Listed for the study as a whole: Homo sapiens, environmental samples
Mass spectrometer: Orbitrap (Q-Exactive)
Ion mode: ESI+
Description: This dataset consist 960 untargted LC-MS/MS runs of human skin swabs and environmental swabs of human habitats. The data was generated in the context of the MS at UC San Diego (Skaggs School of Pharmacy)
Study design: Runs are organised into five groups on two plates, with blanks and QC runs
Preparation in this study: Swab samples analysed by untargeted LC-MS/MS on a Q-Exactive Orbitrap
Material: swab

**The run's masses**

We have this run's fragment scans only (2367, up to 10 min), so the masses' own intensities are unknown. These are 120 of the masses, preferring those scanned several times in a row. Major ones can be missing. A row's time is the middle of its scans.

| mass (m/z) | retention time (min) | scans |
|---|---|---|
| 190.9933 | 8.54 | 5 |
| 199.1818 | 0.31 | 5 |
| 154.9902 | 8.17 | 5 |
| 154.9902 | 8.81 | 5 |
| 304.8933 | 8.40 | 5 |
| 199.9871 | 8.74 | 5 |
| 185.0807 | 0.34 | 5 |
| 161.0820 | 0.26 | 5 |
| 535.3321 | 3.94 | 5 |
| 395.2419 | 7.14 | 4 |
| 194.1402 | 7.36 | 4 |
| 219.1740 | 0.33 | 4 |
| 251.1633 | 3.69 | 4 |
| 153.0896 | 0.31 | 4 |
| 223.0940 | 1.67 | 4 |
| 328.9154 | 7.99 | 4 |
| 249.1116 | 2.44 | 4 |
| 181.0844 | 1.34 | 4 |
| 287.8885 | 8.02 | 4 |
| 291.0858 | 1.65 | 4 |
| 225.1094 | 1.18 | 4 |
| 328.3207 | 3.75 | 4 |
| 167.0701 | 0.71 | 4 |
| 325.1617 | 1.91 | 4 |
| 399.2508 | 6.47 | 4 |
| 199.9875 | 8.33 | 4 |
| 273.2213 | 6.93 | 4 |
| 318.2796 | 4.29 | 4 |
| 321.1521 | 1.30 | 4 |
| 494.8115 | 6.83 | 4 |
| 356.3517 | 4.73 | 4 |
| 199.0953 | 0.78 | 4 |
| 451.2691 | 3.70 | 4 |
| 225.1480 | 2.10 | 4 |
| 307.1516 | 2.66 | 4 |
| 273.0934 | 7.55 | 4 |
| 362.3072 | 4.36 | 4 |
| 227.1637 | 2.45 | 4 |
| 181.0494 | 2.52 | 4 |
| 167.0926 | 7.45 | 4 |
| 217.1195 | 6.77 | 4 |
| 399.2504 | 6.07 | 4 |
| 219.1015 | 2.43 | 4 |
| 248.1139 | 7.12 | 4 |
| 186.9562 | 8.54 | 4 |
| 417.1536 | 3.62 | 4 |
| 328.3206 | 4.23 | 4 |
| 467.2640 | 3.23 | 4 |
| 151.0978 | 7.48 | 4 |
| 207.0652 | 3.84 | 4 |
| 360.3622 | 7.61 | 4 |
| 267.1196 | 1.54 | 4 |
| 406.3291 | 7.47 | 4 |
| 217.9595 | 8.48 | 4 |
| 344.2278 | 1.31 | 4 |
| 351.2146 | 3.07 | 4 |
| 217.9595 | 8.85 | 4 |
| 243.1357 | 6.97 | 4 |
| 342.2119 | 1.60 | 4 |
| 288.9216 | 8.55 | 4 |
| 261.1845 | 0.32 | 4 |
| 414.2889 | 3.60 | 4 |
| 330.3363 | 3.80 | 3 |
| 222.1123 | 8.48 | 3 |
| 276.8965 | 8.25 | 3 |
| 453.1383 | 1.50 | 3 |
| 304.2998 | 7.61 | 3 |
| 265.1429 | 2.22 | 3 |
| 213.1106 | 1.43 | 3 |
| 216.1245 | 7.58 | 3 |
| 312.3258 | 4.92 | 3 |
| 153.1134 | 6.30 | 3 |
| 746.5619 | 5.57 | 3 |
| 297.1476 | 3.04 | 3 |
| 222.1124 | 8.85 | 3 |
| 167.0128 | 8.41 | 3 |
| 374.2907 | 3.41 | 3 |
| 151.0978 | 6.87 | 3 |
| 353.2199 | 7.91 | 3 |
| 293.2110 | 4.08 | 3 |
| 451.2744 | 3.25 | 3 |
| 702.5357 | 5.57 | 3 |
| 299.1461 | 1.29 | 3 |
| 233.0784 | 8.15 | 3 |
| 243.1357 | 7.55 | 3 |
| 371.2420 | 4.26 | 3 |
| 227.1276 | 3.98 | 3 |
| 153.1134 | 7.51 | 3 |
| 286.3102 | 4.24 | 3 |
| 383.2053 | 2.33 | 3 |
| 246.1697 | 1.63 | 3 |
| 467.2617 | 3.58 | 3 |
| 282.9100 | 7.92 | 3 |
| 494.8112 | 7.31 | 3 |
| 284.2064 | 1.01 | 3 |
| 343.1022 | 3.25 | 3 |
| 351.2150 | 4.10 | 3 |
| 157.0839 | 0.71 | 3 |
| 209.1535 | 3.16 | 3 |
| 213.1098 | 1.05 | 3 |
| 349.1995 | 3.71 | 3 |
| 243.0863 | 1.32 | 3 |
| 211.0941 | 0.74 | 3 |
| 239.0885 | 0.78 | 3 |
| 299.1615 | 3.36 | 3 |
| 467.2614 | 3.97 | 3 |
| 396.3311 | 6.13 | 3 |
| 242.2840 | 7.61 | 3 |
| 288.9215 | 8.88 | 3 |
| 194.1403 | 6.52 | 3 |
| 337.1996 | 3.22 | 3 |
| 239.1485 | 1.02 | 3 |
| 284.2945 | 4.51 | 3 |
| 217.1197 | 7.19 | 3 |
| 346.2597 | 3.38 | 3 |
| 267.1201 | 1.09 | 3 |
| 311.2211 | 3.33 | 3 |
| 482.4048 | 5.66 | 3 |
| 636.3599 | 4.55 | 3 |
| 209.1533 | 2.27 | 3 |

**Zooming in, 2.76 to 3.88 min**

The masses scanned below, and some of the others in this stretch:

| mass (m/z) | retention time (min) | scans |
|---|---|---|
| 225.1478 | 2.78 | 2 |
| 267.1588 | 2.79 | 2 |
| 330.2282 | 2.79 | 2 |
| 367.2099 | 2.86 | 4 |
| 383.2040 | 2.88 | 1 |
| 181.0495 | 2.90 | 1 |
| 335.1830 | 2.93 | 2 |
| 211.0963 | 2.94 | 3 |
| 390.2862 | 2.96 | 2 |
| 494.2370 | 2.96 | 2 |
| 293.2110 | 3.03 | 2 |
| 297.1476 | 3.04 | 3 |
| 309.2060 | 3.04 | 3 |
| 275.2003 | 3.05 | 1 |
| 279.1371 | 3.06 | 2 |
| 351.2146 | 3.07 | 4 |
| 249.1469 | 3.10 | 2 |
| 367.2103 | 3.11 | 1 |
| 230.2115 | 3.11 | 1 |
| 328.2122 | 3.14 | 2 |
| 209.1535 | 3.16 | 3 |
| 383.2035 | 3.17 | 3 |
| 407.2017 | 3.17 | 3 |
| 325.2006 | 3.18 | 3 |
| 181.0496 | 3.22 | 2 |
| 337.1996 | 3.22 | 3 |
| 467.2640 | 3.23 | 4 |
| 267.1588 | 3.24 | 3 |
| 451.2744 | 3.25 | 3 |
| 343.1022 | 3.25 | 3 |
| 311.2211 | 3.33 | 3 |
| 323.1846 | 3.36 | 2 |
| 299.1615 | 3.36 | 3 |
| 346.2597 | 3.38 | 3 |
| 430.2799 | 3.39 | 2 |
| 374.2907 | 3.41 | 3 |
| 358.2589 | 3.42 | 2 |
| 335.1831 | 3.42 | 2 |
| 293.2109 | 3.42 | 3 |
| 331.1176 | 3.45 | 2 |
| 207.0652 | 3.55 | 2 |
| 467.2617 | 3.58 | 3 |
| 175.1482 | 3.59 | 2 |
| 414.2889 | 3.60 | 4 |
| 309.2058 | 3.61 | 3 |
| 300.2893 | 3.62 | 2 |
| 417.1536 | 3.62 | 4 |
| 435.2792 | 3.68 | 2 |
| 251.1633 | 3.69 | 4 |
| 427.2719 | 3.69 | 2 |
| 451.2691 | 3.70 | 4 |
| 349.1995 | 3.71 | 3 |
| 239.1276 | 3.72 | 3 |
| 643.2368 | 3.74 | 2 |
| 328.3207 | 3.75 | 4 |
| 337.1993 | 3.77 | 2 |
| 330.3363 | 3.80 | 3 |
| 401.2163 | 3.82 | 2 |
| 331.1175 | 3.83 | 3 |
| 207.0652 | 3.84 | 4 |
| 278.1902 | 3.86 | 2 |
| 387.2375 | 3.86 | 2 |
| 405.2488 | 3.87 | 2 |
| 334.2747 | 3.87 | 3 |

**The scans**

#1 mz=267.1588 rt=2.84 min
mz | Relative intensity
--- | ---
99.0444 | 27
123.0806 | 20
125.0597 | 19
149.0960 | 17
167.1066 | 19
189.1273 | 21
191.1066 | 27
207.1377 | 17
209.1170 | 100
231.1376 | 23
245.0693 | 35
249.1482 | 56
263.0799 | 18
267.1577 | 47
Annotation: Likely formula C15H22O4 ([M+H]+, ion C15H23O4+).
Assigned peaks:
- 267.1577: precursor
- 249.1482: C15H21O3+ loss of H2O
- 231.1376: C15H19O2+ loss of 2 H2O
- 209.1170: C12H17O3+ loss of C3H6O
- 207.1377: C13H19O2+ loss of C2H4O2
- 191.1066: C12H15O2+ loss of C3H8O2
- 189.1273: C13H17O+ loss of C2H6O3
- 167.1066: C10H15O2+
- 149.0960: C10H13O+
- 125.0597: C7H9O2+
- 123.0806: C8H11O+
- 99.0444: C5H7O2+

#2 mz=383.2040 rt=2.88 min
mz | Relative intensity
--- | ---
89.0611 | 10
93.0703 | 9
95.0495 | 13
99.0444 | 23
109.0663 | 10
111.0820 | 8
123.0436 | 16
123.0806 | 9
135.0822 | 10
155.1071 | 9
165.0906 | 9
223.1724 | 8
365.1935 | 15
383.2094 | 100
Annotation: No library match. Ranked ion formulas (unconfirmed): C18H32NaO7+ 0.49. Neutral losses: H2O to 365.1935. By mass alone: 155.1071 C9H15O2+, 123.0806 C8H11O+, 99.0444 C5H7O2+, 95.0495 C6H7O+, 93.0703 C7H9+.

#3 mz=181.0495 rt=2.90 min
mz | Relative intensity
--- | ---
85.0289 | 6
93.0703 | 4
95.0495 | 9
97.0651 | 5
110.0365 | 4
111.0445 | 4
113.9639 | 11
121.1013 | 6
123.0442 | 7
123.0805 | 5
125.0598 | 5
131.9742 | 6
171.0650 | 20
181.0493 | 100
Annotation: The ion is C9H9O4+.

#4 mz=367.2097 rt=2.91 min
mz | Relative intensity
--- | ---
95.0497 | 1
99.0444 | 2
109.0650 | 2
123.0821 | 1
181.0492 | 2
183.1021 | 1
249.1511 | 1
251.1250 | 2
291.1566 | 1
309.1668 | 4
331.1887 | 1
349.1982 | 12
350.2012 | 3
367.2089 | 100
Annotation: Best ion formula, uncertain: C18H32NaO6+.
Assigned peaks:
- 367.2089: precursor
- 349.1982: C18H30NaO5+ loss of H2O
- 309.1668: C15H26NaO5+ loss of C3H6O
- 291.1566: C15H24NaO4+ loss of C3H8O2
- 251.1250: C12H20NaO4+
- 183.1021: C10H15O3+
- 181.0492: C9H9O4+
- 109.0650: C7H9O+
- 99.0444: C5H7O2+
- 95.0497: C6H7O+

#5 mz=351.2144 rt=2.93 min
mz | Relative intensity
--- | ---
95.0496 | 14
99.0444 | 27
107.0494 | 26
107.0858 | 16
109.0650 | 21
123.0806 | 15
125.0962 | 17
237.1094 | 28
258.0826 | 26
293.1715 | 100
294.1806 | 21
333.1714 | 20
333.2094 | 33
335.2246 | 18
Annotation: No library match. No formula scored well. By mass alone: 125.0962 C8H13O+, 123.0806 C8H11O+, 109.0650 C7H9O+, 107.0858 C8H11+, 107.0494 C7H7O+, 99.0444 C5H7O2+, 95.0496 C6H7O+.

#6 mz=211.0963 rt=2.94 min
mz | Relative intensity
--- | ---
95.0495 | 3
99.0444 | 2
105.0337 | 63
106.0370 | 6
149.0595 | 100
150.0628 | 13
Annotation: [M+H]+ of C11H14O4, probably 2-(2-Hydroxyethoxy)ethyl benzoate, O=C(OCCOCCO)c1ccccc1.
Structure candidates for C11H14O4 [M+H]+, most likely first:
- 0.76 2-(2-Hydroxyethoxy)ethyl benzoate, O=C(OCCOCCO)c1ccccc1
- 0.24 not listed
Assigned peaks:
- 149.0595: C9H9O2+ (*CCOC(=O)c1ccccc1)
- 105.0337: C7H5O+ benzoyl

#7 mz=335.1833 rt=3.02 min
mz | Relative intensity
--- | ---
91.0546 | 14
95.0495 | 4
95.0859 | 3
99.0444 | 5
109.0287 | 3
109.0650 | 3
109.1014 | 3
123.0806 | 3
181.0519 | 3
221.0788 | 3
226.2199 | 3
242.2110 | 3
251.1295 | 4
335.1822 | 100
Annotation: Best ion formula, uncertain: C17H28NaO5+. This scan alone may not settle the call.
Assigned peaks:
- 335.1822: precursor
- 221.0788: C10H14NaO4+
- 123.0806: C8H11O+
- 109.1014: C8H13+
- 109.0650: C7H9O+
- 109.0287: C6H5O2+
- 99.0444: C5H7O2+
- 95.0859: C7H11+
- 95.0495: C6H7O+
- 91.0546: C7H7+

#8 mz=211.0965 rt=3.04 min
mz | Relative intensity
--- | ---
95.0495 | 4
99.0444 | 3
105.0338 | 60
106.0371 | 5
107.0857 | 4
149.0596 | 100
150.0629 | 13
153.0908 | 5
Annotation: [M+H]+ of C11H14O4, probably 2-(2-Hydroxyethoxy)ethyl benzoate, O=C(OCCOCCO)c1ccccc1.
Structure candidates for C11H14O4 [M+H]+, most likely first:
- 0.75 2-(2-Hydroxyethoxy)ethyl benzoate, O=C(OCCOCCO)c1ccccc1
- 0.25 not listed
Assigned peaks:
- 153.0908: C9H13O2+ loss of C2H2O2
- 149.0596: C9H9O2+ (*CCOC(=O)c1ccccc1)
- 105.0338: C7H5O+ benzoyl
- 95.0495: C6H7O+

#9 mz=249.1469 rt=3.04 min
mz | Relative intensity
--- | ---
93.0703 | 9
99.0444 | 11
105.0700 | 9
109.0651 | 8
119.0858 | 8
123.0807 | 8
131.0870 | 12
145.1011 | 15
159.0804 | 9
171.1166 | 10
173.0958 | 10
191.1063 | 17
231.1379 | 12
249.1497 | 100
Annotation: Best ion formula, uncertain: C15H21O3+. This scan alone may not settle the call.
Assigned peaks:
- 249.1497: precursor
- 231.1379: C15H19O2+ loss of H2O
- 191.1063: C12H15O2+ loss of C3H6O
- 173.0958: C12H13O+ loss of C3H8O2
- 171.1166: C13H15+ loss of C2H6O3
- 159.0804: C11H11O+ loss of C4H10O2
- 145.1011: C11H13+
- 123.0807: C8H11O+
- 119.0858: C9H11+
- 109.0651: C7H9O+
- 105.0700: C8H9+
- 99.0444: C5H7O2+
- 93.0703: C7H9+

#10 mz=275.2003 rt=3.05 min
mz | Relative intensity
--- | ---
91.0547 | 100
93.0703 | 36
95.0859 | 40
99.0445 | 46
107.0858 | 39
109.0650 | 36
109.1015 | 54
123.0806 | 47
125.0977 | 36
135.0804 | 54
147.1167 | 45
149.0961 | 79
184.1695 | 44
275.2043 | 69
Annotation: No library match. Ranked ion formulas (unconfirmed): C18H27O2+ 0.90. If C18H27O2+: peaks explained: 149.0961 C10H13O+, 147.1167 C11H15+, 135.0804 C9H11O+, 123.0806 C8H11O+, 109.1015 C8H13+, 109.0650 C7H9O+, 107.0858 C8H11+, 99.0445 C5H7O2+, 95.0859 C7H11+, 93.0703 C7H9+, 91.0547 C7H7+.

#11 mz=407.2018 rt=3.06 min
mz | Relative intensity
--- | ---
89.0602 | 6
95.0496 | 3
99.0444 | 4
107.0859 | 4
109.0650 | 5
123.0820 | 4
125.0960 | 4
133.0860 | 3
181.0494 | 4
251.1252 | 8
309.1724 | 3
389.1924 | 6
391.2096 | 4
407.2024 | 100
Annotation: Best ion formula, uncertain: C20H32NaO7+. This scan alone may not settle the call.
Assigned peaks:
- 407.2024: precursor
- 389.1924: C20H30NaO6+ loss of H2O
- 251.1252: C12H20NaO4+
- 181.0494: C9H9O4+
- 133.0860: C6H13O3+
- 125.0960: C8H13O+
- 109.0650: C7H9O+
- 107.0859: C8H11+
- 99.0444: C5H7O2+
- 95.0496: C6H7O+
- 89.0602: C4H9O2+

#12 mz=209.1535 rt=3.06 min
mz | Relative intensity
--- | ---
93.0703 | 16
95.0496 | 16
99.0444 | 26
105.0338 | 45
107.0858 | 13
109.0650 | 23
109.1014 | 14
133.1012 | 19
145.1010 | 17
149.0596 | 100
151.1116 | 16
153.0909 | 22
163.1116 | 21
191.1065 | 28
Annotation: Likely formula C13H20O2 ([M+H]+, ion C13H21O2+).
Assigned peaks:
- 163.1116: C11H15O+ loss of C2H6O
- 153.0909: C9H13O2+ loss of C4H8
- 151.1116: C10H15O+ loss of C3H6O
- 145.1010: C11H13+
- 133.1012: C10H13+ loss of C3H8O2
- 109.1014: C8H13+
- 109.0650: C7H9O+
- 107.0858: C8H11+
- 105.0338: C7H5O+
- 99.0444: C5H7O2+
- 95.0496: C6H7O+
- 93.0703: C7H9+

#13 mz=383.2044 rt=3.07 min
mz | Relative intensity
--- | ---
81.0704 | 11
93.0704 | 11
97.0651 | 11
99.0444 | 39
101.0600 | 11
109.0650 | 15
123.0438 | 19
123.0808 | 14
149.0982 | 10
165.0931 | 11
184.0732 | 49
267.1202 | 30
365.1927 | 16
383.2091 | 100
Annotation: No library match. Ranked ion formulas (unconfirmed): C18H32NaO7+ 0.30. By mass alone: 123.0808 C8H11O+, 123.0438 C7H7O2+, 109.0650 C7H9O+, 101.0600 C5H9O2+, 99.0444 C5H7O2+, 97.0651 C6H9O+, 93.0704 C7H9+, 81.0704 C6H9+.

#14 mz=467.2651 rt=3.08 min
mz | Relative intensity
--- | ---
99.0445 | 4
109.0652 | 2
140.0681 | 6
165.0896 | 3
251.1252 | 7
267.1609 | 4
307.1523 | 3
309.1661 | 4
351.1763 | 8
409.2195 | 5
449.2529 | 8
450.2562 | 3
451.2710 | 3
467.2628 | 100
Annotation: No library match. No formula scored well. By mass alone: 109.0652 C7H9O+, 99.0445 C5H7O2+.

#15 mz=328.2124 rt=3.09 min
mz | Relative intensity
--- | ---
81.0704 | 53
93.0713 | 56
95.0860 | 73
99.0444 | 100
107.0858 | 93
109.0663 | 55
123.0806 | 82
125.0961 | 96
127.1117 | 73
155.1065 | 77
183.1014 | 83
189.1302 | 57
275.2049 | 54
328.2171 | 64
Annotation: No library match. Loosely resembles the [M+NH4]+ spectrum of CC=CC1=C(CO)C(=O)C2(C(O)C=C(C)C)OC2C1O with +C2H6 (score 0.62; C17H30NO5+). Ranked ion formulas (unconfirmed): C17H30NO5+ 0.10. By mass alone: 155.1065 C9H15O2+, 127.1117 C8H15O+, 125.0961 C8H13O+, 123.0806 C8H11O+, 107.0858 C8H11+, 99.0444 C5H7O2+, 95.0860 C7H11+, 81.0704 C6H9+.

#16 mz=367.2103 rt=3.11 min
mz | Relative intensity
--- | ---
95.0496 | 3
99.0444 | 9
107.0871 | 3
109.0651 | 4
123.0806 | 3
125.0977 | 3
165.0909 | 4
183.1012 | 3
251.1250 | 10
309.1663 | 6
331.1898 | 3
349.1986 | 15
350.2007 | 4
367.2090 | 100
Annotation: Probably not a sample metabolite as such: magnesium adduct ion, MgC16H36O5Cl+.

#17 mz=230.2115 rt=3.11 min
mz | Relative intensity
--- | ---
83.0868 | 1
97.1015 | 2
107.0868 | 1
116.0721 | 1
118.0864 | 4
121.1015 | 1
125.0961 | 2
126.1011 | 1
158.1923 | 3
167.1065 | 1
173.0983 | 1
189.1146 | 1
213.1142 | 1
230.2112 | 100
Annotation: Best ion formula, uncertain: C13H28NO2+. This scan alone may not settle the call.

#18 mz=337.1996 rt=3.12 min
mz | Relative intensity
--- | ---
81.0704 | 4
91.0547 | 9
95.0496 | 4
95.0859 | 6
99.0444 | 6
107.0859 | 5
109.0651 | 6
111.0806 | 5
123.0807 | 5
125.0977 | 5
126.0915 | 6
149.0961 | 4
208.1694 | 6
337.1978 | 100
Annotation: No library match. No formula scored well. By mass alone: 149.0961 C10H13O+, 126.0915 C7H12NO+, 123.0807 C8H11O+, 111.0806 C7H11O+, 109.0651 C7H9O+, 107.0859 C8H11+, 99.0444 C5H7O2+, 95.0859 C7H11+, 95.0496 C6H7O+, 91.0547 C7H7+, 81.0704 C6H9+. Commonly read as 91.0547 (benzyl or tropylium), though other structures fit.

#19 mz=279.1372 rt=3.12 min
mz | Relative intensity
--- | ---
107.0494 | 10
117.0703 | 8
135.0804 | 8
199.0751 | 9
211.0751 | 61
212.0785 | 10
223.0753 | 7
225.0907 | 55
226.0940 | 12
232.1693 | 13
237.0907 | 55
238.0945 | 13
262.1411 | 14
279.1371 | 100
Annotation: [M+H]+ of C19H18O2; a weak lead is Oc1ccc2cc1Oc1ccc(cc1)CCC=CC=CC2 or something close to it.
Structure candidates for C19H18O2 [M+H]+, most likely first:
- 0.41 Oc1ccc2cc1Oc1ccc(cc1)CCC=CC=CC2
- 0.03 Oc1ccc2cc1-c1cc(ccc1O)CCC=CC=CC2
- 0.56 not listed
Assigned peaks:
- 279.1371: precursor
- 237.0907: C16H13O2+ loss of C3H6
- 225.0907: C15H13O2+ loss of C4H6
- 223.0753: C15H11O2+ loss of C4H8
- 211.0751: C14H11O2+ loss of C5H8
- 199.0751: C13H11O2+ loss of C6H8
- 135.0804: C9H11O+
- 117.0703: C9H9+
- 107.0494: C7H7O+

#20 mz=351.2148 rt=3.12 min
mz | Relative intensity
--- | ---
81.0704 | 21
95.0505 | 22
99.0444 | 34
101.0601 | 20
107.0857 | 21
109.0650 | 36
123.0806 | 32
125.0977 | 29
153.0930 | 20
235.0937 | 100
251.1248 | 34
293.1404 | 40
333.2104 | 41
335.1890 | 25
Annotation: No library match. No formula scored well. By mass alone: 123.0806 C8H11O+, 109.0650 C7H9O+, 107.0857 C8H11+, 101.0601 C5H9O2+, 99.0444 C5H7O2+, 81.0704 C6H9+.

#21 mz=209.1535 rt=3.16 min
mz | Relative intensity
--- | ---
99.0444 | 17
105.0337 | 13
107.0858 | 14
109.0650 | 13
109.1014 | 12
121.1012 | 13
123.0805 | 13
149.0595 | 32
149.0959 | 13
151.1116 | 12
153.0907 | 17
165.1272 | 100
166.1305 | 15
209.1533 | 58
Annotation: The ion is C13H21O2+.
Assigned peaks:
- 209.1533: precursor
- 165.1272: C11H17O+ loss of C2H4O
- 153.0907: C9H13O2+ loss of C4H8
- 151.1116: C10H15O+ loss of C3H6O
- 149.0959: C10H13O+ loss of C3H8O
- 123.0805: C8H11O+ loss of C5H10O
- 121.1012: C9H13+ loss of C4H8O2
- 109.1014: C8H13+
- 109.0650: C7H9O+
- 107.0858: C8H11+
- 105.0337: C7H5O+
- 99.0444: C5H7O2+

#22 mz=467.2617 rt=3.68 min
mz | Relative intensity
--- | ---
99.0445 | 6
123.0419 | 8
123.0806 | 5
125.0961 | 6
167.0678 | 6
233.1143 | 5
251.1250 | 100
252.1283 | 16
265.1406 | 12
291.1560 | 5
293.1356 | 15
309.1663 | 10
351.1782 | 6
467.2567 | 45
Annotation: Best ion formula, uncertain: C25H39O8+. This scan alone may not settle the call. Some main peaks are unassigned, so the spectrum may be mixed.

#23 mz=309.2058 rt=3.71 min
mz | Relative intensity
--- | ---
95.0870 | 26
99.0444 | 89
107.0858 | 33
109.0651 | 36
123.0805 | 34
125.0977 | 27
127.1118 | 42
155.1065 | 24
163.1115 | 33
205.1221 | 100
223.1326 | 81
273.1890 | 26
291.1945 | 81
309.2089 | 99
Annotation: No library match. No formula scored well. By mass alone: 163.1115 C11H15O+, 155.1065 C9H15O2+, 127.1118 C8H15O+, 123.0805 C8H11O+, 109.0651 C7H9O+, 107.0858 C8H11+, 99.0444 C5H7O2+.

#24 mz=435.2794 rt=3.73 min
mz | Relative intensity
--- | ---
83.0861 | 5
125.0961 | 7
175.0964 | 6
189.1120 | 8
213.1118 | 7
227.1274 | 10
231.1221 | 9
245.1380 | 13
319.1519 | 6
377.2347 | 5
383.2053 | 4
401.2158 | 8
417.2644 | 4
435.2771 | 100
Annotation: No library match. No formula scored well. By mass alone: 125.0961 C8H13O+, 83.0861 C6H11+.

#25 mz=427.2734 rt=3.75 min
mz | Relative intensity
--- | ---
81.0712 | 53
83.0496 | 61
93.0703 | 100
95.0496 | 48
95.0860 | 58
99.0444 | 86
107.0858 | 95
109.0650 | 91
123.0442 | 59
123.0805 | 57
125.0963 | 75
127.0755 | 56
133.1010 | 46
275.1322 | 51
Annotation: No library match. Ranked ion formulas (unconfirmed): C21H39N4O3S+ 0.16. By mass alone: 133.1010 C10H13+, 127.0755 C7H11O2+, 125.0963 C8H13O+, 123.0805 C8H11O+, 123.0442 C7H7O2+, 109.0650 C7H9O+, 107.0858 C8H11+, 99.0444 C5H7O2+, 95.0860 C7H11+, 95.0496 C6H7O+, 93.0703 C7H9+, 83.0496 C5H7O+.

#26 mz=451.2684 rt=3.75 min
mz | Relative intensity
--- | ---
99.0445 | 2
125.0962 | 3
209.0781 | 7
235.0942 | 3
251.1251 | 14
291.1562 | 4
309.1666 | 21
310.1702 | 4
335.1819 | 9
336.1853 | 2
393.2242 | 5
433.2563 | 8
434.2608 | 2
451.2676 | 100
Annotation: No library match. No formula scored well. By mass alone: 125.0962 C8H13O+, 99.0445 C5H7O2+.

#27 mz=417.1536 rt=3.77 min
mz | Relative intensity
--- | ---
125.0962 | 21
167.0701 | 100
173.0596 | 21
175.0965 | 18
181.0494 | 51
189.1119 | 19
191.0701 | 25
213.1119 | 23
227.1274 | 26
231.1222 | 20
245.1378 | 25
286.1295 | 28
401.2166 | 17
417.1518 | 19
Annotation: Best ion formula, uncertain: C22H25O8+.
Assigned peaks:
- 417.1518: precursor
- 231.1222: C11H19O5+
- 227.1274: C12H19O4+
- 213.1119: C11H17O4+
- 191.0701: C11H11O3+
- 189.1119: C9H17O4+
- 181.0494: C9H9O4+
- 175.0965: C8H15O4+
- 173.0596: C11H9O2+
- 167.0701: C9H11O3+
- 125.0962: C8H13O+

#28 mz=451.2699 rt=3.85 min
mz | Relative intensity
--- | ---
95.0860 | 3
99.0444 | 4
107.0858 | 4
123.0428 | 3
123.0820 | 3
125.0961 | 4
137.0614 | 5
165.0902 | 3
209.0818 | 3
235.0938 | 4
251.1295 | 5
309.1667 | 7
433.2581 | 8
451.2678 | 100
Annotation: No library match. No formula scored well. By mass alone: 125.0961 C8H13O+, 107.0858 C8H11+, 99.0444 C5H7O2+, 95.0860 C7H11+.

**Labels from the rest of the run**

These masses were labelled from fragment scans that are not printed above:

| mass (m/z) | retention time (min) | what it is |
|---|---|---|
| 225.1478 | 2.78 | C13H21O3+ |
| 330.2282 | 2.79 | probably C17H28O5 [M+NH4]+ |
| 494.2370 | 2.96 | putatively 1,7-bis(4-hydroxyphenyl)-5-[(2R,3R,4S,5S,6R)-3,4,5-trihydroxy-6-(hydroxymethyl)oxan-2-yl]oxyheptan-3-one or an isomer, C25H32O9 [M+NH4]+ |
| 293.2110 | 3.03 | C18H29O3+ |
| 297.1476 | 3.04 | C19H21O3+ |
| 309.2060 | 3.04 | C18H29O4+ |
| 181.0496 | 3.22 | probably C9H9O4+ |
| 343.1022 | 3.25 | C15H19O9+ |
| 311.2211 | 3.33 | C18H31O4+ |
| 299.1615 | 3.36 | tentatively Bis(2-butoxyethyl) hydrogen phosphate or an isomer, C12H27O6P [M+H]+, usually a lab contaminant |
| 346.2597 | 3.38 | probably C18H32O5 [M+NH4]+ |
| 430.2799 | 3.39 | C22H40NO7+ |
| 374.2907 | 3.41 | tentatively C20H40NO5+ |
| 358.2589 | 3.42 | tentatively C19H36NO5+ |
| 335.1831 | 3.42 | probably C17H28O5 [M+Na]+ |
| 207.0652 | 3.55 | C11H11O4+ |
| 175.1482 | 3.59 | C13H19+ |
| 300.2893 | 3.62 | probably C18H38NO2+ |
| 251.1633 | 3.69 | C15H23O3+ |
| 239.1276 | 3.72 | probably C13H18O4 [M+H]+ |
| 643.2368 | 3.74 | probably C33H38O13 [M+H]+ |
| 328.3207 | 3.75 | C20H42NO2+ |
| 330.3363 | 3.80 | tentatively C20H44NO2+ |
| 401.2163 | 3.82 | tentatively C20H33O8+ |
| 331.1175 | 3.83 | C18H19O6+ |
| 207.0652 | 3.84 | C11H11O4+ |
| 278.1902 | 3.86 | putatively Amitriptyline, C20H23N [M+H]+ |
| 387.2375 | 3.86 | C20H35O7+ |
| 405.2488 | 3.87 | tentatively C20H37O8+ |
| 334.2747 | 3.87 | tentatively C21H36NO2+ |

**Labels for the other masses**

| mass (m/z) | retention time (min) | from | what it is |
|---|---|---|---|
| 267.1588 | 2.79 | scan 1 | probably C15H22O4 [M+H]+ |
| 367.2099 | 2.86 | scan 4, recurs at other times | tentatively C18H32NaO6+ (perhaps background, or a peak's tail) |
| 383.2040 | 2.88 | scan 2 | unknown |
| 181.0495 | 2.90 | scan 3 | probably C9H9O4+ |
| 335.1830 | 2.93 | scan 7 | tentatively C17H28NaO5+ |
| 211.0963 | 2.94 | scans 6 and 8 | likely 2-(2-Hydroxyethoxy)ethyl benzoate, C11H14O4 [M+H]+, usually a lab contaminant |
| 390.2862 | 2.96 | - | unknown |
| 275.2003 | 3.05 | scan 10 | unknown |
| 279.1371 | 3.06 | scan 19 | tentatively Oc1ccc2cc1Oc1ccc(cc1)CCC=CC=CC2 or an isomer, C19H18O2 [M+H]+ |
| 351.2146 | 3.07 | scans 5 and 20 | unknown |
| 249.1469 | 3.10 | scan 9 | tentatively C15H21O3+ |
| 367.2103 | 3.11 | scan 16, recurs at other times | probably a magnesium adduct ion (perhaps background, or a peak's tail) |
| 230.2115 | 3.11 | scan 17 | tentatively C13H28NO2+ |
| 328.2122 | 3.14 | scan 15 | unknown |
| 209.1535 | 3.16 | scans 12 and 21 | probably C13H20O2 [M+H]+ |
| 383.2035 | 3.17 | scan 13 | unknown |
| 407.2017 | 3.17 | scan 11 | tentatively C20H32NaO7+ |
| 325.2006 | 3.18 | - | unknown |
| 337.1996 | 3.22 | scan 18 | unknown |
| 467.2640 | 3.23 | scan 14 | unknown |
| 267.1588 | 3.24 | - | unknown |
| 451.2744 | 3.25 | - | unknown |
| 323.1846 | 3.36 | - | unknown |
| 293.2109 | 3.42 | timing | probably [M+H-2H2O]+ of the molecule that gives 346.2597 (C18H32O5) |
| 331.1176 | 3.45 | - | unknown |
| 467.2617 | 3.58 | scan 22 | tentatively C25H39O8+ (the spectrum may be mixed) |
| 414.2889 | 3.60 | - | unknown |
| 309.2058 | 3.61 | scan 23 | unknown |
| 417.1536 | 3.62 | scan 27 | tentatively C22H25O8+ |
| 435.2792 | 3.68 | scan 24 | unknown |
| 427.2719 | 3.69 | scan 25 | unknown |
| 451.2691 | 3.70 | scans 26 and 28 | unknown |
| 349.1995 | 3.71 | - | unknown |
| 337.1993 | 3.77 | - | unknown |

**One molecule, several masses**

- At 3.38 min, 2 masses probably come from one molecule, C18H32O5: 346.2597 [M+NH4]+ and 293.2109 [M+H-2H2O]+.